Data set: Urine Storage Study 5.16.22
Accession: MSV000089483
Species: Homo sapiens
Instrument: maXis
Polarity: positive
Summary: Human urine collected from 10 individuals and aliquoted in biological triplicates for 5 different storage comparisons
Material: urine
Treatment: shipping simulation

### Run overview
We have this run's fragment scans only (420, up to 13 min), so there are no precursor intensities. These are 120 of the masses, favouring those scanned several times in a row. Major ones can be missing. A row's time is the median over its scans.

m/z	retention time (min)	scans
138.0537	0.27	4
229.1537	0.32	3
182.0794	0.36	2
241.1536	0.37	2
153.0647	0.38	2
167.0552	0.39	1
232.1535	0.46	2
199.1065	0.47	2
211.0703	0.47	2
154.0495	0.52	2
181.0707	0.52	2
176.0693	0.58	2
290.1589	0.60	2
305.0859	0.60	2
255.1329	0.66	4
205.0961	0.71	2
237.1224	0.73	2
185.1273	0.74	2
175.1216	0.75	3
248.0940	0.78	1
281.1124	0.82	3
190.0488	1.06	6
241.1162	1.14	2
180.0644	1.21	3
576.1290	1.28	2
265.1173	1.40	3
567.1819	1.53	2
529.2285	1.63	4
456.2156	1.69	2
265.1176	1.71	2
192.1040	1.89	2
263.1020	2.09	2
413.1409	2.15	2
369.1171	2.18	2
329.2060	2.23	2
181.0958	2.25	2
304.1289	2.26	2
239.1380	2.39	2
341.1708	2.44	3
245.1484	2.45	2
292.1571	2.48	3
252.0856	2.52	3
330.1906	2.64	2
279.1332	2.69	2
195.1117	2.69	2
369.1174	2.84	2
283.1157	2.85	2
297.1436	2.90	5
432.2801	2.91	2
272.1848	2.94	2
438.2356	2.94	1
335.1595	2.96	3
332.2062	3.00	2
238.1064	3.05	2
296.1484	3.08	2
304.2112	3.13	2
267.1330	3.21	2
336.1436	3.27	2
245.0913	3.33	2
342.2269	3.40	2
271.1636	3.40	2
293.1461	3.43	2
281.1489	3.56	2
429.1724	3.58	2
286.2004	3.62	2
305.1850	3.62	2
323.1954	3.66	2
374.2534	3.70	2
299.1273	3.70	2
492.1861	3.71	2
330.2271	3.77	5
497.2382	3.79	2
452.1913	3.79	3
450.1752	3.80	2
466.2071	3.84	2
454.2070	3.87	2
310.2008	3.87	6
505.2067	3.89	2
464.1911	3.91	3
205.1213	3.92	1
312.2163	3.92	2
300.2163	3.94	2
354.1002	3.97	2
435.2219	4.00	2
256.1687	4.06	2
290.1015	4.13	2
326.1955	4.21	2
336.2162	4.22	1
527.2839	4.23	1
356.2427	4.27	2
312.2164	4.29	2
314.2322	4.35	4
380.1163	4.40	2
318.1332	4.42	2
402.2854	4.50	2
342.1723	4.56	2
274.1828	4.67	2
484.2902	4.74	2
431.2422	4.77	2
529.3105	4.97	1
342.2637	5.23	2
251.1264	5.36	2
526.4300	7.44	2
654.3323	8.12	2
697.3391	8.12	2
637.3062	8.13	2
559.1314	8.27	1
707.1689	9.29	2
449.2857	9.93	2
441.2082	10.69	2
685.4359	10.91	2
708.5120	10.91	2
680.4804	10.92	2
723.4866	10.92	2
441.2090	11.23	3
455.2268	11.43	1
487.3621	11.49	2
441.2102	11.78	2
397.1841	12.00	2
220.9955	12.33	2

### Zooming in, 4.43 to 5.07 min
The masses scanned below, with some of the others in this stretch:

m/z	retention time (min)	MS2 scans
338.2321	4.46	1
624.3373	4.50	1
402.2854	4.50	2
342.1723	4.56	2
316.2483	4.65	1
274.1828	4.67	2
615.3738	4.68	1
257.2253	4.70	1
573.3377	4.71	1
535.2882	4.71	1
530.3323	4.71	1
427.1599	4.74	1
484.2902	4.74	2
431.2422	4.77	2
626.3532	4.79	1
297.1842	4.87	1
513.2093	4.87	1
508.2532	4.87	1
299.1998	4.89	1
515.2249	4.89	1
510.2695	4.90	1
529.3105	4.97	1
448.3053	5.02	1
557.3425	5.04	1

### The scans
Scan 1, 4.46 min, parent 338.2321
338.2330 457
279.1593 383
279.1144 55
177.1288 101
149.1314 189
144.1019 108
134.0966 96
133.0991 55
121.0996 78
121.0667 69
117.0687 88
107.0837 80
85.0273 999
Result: Composition C19H32NO4+; not identified further. Confidence 1.00.
Peak assignments: m/z 85.0273 C4H5O2+; m/z 107.0837 C8H11+; m/z 117.0687 C9H9+; m/z 121.0996 C9H13+; m/z 133.0991 C10H13+; m/z 149.1314 C11H17+; m/z 338.2330 precursor

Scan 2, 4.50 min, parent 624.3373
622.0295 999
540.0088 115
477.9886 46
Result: Best ion formula, uncertain: C32H50NO11+. A better scan would help confirm this. Much of the strong signal is not assigned to this ion.

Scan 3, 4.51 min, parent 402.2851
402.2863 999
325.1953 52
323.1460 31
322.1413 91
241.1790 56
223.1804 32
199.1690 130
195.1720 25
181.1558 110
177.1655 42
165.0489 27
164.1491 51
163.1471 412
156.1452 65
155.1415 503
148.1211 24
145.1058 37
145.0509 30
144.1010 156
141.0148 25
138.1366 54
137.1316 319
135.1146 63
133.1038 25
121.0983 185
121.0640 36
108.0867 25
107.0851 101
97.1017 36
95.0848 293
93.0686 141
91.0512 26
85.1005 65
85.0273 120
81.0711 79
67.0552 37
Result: Tentative formulas, best first: C21H40NO6+, score 0.51. Under C21H40NO6+: assigned product ions: 325.1953 C18H29O5+, 241.1790 C14H25O3+, 195.1720 C13H23O+, 181.1558 C12H21O+, 163.1471 C12H19+, 155.1415 C10H19O+, 144.1010 C7H14NO2+, 137.1316 C10H17+, 135.1146 C10H15+, 121.0640 C8H9O+, 107.0851 C8H11+, 95.0848 C7H11+, 93.0686 C7H9+, 85.1005 C6H13+, 85.0273 C4H5O2+.

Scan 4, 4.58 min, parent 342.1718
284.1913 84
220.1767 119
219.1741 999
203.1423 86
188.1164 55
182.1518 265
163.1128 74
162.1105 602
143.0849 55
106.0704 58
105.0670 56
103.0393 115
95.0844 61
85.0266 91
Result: Tentative formulas, best first: C17H28NO4S+, score 0.62. Top candidate: [M+H]+ of C17H27NO4S. Under C17H28NO4S+: fragment formulas: 203.1423 C14H19O+, 182.1518 C11H20NO+, 162.1105 C7H16NO3+, 143.0849 C11H11+, 95.0844 C7H11+, 85.0266 C4H5O2+.

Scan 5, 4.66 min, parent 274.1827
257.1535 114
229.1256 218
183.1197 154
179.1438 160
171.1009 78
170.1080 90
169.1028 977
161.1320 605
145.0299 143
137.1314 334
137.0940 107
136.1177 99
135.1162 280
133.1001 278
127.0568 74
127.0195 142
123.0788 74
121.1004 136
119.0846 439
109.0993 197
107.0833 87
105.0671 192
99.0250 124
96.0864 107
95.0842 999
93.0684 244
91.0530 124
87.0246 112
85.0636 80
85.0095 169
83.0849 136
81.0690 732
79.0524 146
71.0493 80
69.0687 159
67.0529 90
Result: Best ion formula, uncertain: C14H28NO2S+. Confidence 0.76.
Peak assignments: m/z 67.0529 C5H7+; m/z 69.0687 C5H9+; m/z 71.0493 C4H7O+; m/z 79.0524 C6H7+; m/z 81.0690 C6H9+; m/z 83.0849 C6H11+; m/z 85.0095 C4H5S+; m/z 85.0636 C5H9O+; m/z 87.0246 C4H7S+; m/z 91.0530 C7H7+; m/z 93.0684 C7H9+; m/z 95.0842 C7H11+; m/z 99.0250 C5H7S+; m/z 107.0833 C8H11+; m/z 109.0993 C8H13+; m/z 119.0846 C9H11+; m/z 121.1004 C9H13+; m/z 123.0788 C8H11O+; m/z 127.0195 C6H7OS+; m/z 127.0568 C7H11S+; m/z 133.1001 C10H13+; m/z 135.1162 C10H15+; m/z 137.0940 C9H13O+; m/z 137.1314 C10H17+; m/z 145.0299 C6H9O2S+; m/z 169.1028 C10H17S+; m/z 257.1535 C14H25O2S+

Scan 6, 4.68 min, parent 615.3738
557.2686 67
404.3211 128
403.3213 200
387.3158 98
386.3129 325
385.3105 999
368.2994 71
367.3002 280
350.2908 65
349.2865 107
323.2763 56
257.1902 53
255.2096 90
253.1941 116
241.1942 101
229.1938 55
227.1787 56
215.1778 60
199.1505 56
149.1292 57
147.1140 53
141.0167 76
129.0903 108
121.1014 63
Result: Composition C32H55O11+; not identified further. A better scan would help confirm this.

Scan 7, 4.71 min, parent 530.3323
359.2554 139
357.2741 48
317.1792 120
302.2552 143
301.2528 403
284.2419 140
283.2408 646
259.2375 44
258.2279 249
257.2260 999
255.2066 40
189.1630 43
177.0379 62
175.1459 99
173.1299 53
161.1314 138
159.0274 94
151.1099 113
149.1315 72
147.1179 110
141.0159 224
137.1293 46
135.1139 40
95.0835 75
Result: Likely formula C27H44O9 ([M+NH4]+, ion C27H48NO9+).

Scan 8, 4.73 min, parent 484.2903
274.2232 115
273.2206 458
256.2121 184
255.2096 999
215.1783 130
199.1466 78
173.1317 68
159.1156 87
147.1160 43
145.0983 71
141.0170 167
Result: [M+NH4]+ of C25H38O8; probably Androsterone glucuronide, CC12CCC3C(CCC4CC(OC5OC(C(=O)O)C(O)C(O)C5O)CCC43C)C1CCC2=O or a near isomer. Confidence 0.75.
Peak assignments: m/z 141.0170 C6H5O4+; m/z 147.1160 C11H15+; m/z 159.1156 C12H15+; m/z 173.1317 C13H17+; m/z 199.1466 C15H19+; m/z 215.1783 C16H23+; m/z 255.2096 C19H27+

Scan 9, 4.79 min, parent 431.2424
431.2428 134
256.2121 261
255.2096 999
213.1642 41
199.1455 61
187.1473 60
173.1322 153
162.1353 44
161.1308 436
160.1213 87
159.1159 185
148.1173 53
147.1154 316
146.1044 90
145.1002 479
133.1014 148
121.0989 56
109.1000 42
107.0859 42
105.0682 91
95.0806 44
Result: Appears at about the same time as scan 8, and together they fit one molecule, C25H38O8, as [M+NH4]+ there and [M+H-2H2O]+ here. [M+H-2H2O]+ of C25H38O8; probably Androsterone glucuronide, CC12CCC3C(CCC4CC(OC5OC(C(=O)O)C(O)C(O)C5O)CCC43C)C1CCC2=O or a near isomer. Confidence 0.82.
Peak assignments: m/z 105.0682 C8H9+; m/z 109.1000 C8H13+; m/z 121.0989 C9H13+; m/z 145.1002 C11H13+; m/z 147.1154 C11H15+; m/z 159.1159 C12H15+; m/z 161.1308 C12H17+; m/z 187.1473 C14H19+; m/z 199.1455 C15H19+; m/z 255.2096 C19H27+; m/z 431.2428 precursor

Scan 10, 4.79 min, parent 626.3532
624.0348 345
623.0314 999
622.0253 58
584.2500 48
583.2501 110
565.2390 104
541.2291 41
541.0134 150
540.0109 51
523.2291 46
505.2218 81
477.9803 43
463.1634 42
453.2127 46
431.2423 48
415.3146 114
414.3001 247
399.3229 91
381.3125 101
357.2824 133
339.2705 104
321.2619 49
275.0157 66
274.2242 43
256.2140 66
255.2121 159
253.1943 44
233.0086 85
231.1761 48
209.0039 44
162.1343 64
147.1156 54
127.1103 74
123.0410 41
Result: Composition C32H52NO11+; not identified further. A better scan would help confirm this. Much of the strong signal is not assigned to this ion.

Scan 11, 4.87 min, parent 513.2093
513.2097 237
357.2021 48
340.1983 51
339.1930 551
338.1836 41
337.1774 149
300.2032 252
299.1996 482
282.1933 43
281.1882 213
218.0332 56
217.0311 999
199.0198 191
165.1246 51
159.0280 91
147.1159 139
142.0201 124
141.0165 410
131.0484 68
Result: Likely formula C26H34O9 ([M+Na]+, ion C26H34NaO9+). Confidence 0.81.
Peak assignments: m/z 131.0484 C9H7O+; m/z 141.0165 C6H5O4+; m/z 147.1159 C11H15+; m/z 159.0280 C6H7O5+; m/z 165.1246 C11H17O+; m/z 199.0198 C6H8NaO6+; m/z 281.1882 C20H25O+; m/z 299.1996 C20H27O2+; m/z 337.1774 C22H25O3+; m/z 339.1930 C22H27O3+; m/z 513.2097 precursor

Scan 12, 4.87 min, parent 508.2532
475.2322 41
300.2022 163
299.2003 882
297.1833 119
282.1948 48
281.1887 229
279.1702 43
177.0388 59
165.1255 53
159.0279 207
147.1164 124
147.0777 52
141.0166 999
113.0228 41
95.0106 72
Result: Appears at about the same time as scan 11, and the two masses fit one molecule, C26H34O9, as [M+Na]+ there and [M+NH4]+ here. So this ion is probably C26H38NO9+.
Peak assignments: m/z 95.0106 C5H3O2+; m/z 113.0228 C5H5O3+; m/z 141.0166 C6H5O4+; m/z 147.1164 C11H15+; m/z 159.0279 C6H7O5+; m/z 165.1255 C11H17O+; m/z 177.0388 C6H9O6+; m/z 279.1702 C20H23O+; m/z 281.1887 C20H25O+; m/z 297.1833 C20H25O2+

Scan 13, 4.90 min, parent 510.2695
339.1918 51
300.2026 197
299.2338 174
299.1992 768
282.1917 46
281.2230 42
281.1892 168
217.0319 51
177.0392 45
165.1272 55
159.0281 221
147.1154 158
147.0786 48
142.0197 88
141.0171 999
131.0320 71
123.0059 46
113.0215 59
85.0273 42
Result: Likely formula C26H36O9 ([M+NH4]+, ion C26H40NO9+). Confidence 0.73.
Peak assignments: m/z 85.0273 C4H5O2+; m/z 113.0215 C5H5O3+; m/z 131.0320 C5H7O4+; m/z 141.0171 C6H5O4+; m/z 147.0786 C10H11O+; m/z 147.1154 C11H15+; m/z 159.0281 C6H7O5+; m/z 217.0319 C8H9O7+; m/z 281.2230 C21H29+; m/z 299.1992 C20H27O2+; m/z 299.2338 C21H31O+

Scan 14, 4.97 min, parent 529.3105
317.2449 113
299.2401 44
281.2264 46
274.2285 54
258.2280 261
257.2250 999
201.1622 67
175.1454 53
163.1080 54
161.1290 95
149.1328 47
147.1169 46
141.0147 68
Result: Best ion formula, uncertain: C26H45N2O9+. Another ion of the same compound would help confirm this. Confidence 0.83.
Peak assignments: m/z 175.1454 C13H19+; m/z 201.1622 C15H21+; m/z 257.2250 C19H29+; m/z 317.2449 C21H33O2+

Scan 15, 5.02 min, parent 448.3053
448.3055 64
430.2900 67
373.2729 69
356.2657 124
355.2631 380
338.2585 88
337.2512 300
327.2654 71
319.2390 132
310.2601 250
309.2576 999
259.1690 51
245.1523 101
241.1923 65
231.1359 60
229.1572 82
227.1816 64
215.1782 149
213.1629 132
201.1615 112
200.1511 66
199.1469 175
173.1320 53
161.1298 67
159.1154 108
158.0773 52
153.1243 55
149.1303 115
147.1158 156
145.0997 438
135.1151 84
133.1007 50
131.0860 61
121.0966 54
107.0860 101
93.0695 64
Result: Composition C26H42NO5+; not identified further. Confidence 1.00. Class: Steroids and steroid derivatives.
Peak assignments: m/z 93.0695 C7H9+; m/z 133.1007 C10H13+; m/z 135.1151 C10H15+; m/z 145.0997 C11H13+; m/z 147.1158 C11H15+; m/z 149.1303 C11H17+; m/z 159.1154 C12H15+; m/z 161.1298 C12H17+; m/z 173.1320 C13H17+; m/z 199.1469 C15H19+; m/z 201.1615 C15H21+; m/z 213.1629 C16H21+; m/z 215.1782 C16H23+; m/z 229.1572 C16H21O+; m/z 231.1359 C15H19O2+; m/z 241.1923 C18H25+; m/z 245.1523 C16H21O2+; m/z 319.2390 C24H31+; m/z 327.2654 C23H35O+; m/z 337.2512 C24H33O+; m/z 430.2900 C26H40NO4+; m/z 448.3055 precursor

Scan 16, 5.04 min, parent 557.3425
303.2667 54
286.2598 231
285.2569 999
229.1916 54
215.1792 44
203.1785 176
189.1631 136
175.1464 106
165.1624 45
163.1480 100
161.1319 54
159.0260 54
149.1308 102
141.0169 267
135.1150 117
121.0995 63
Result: Likely formula C28H45NO9 ([M+NH4]+, ion C28H49N2O9+).

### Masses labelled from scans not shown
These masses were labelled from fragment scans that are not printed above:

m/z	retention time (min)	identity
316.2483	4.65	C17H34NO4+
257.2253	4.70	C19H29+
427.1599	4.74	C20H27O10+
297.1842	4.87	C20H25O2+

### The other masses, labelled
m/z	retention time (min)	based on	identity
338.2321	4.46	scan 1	C19H32NO4+
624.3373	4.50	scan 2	tentatively C32H50NO11+ (the spectrum may be mixed)
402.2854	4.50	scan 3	unknown
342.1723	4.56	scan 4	unknown
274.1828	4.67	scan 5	tentatively C14H28NO2S+
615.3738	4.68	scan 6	probably C32H55O11+
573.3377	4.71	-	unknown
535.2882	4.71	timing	probably [M+Na]+ of the molecule that gives 530.3323 (C27H44O9)
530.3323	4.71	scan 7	probably C27H44O9 [M+NH4]+
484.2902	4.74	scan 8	likely Androsterone glucuronide or an isomer, C25H38O8 [M+NH4]+
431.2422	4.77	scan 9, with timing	probably [M+H-2H2O]+ of the molecule that gives 484.2902 (likely Androsterone glucuronide or an isomer)
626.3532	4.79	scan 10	probably C32H52NO11+ (the spectrum may be mixed)
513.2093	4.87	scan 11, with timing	probably [M+Na]+ of the molecule that gives 508.2532 (C26H34O9)
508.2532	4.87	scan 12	probably C26H34O9 [M+NH4]+
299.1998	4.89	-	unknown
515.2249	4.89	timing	probably [M+Na]+ of the molecule that gives 510.2695 (C26H36O9)
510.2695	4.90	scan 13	probably C26H36O9 [M+NH4]+
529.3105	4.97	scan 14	tentatively C26H45N2O9+
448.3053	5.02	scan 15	C26H42NO5+
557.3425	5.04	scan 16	probably C28H45NO9 [M+NH4]+

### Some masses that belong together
- At 4.71 min, 2 masses probably come from one molecule, C27H44O9: 530.3323 [M+NH4]+ and 535.2882 [M+Na]+.
- At 4.74 min, 2 masses probably come from one molecule, likely Androsterone glucuronide or an isomer (C25H38O8): 484.2902 [M+NH4]+ and 431.2422 [M+H-2H2O]+.
- At 4.87 min, 2 masses probably come from one molecule, C26H34O9: 508.2532 [M+NH4]+ and 513.2093 [M+Na]+.
- At 4.90 min, 2 masses probably come from one molecule, C26H36O9: 510.2695 [M+NH4]+ and 515.2249 [M+Na]+.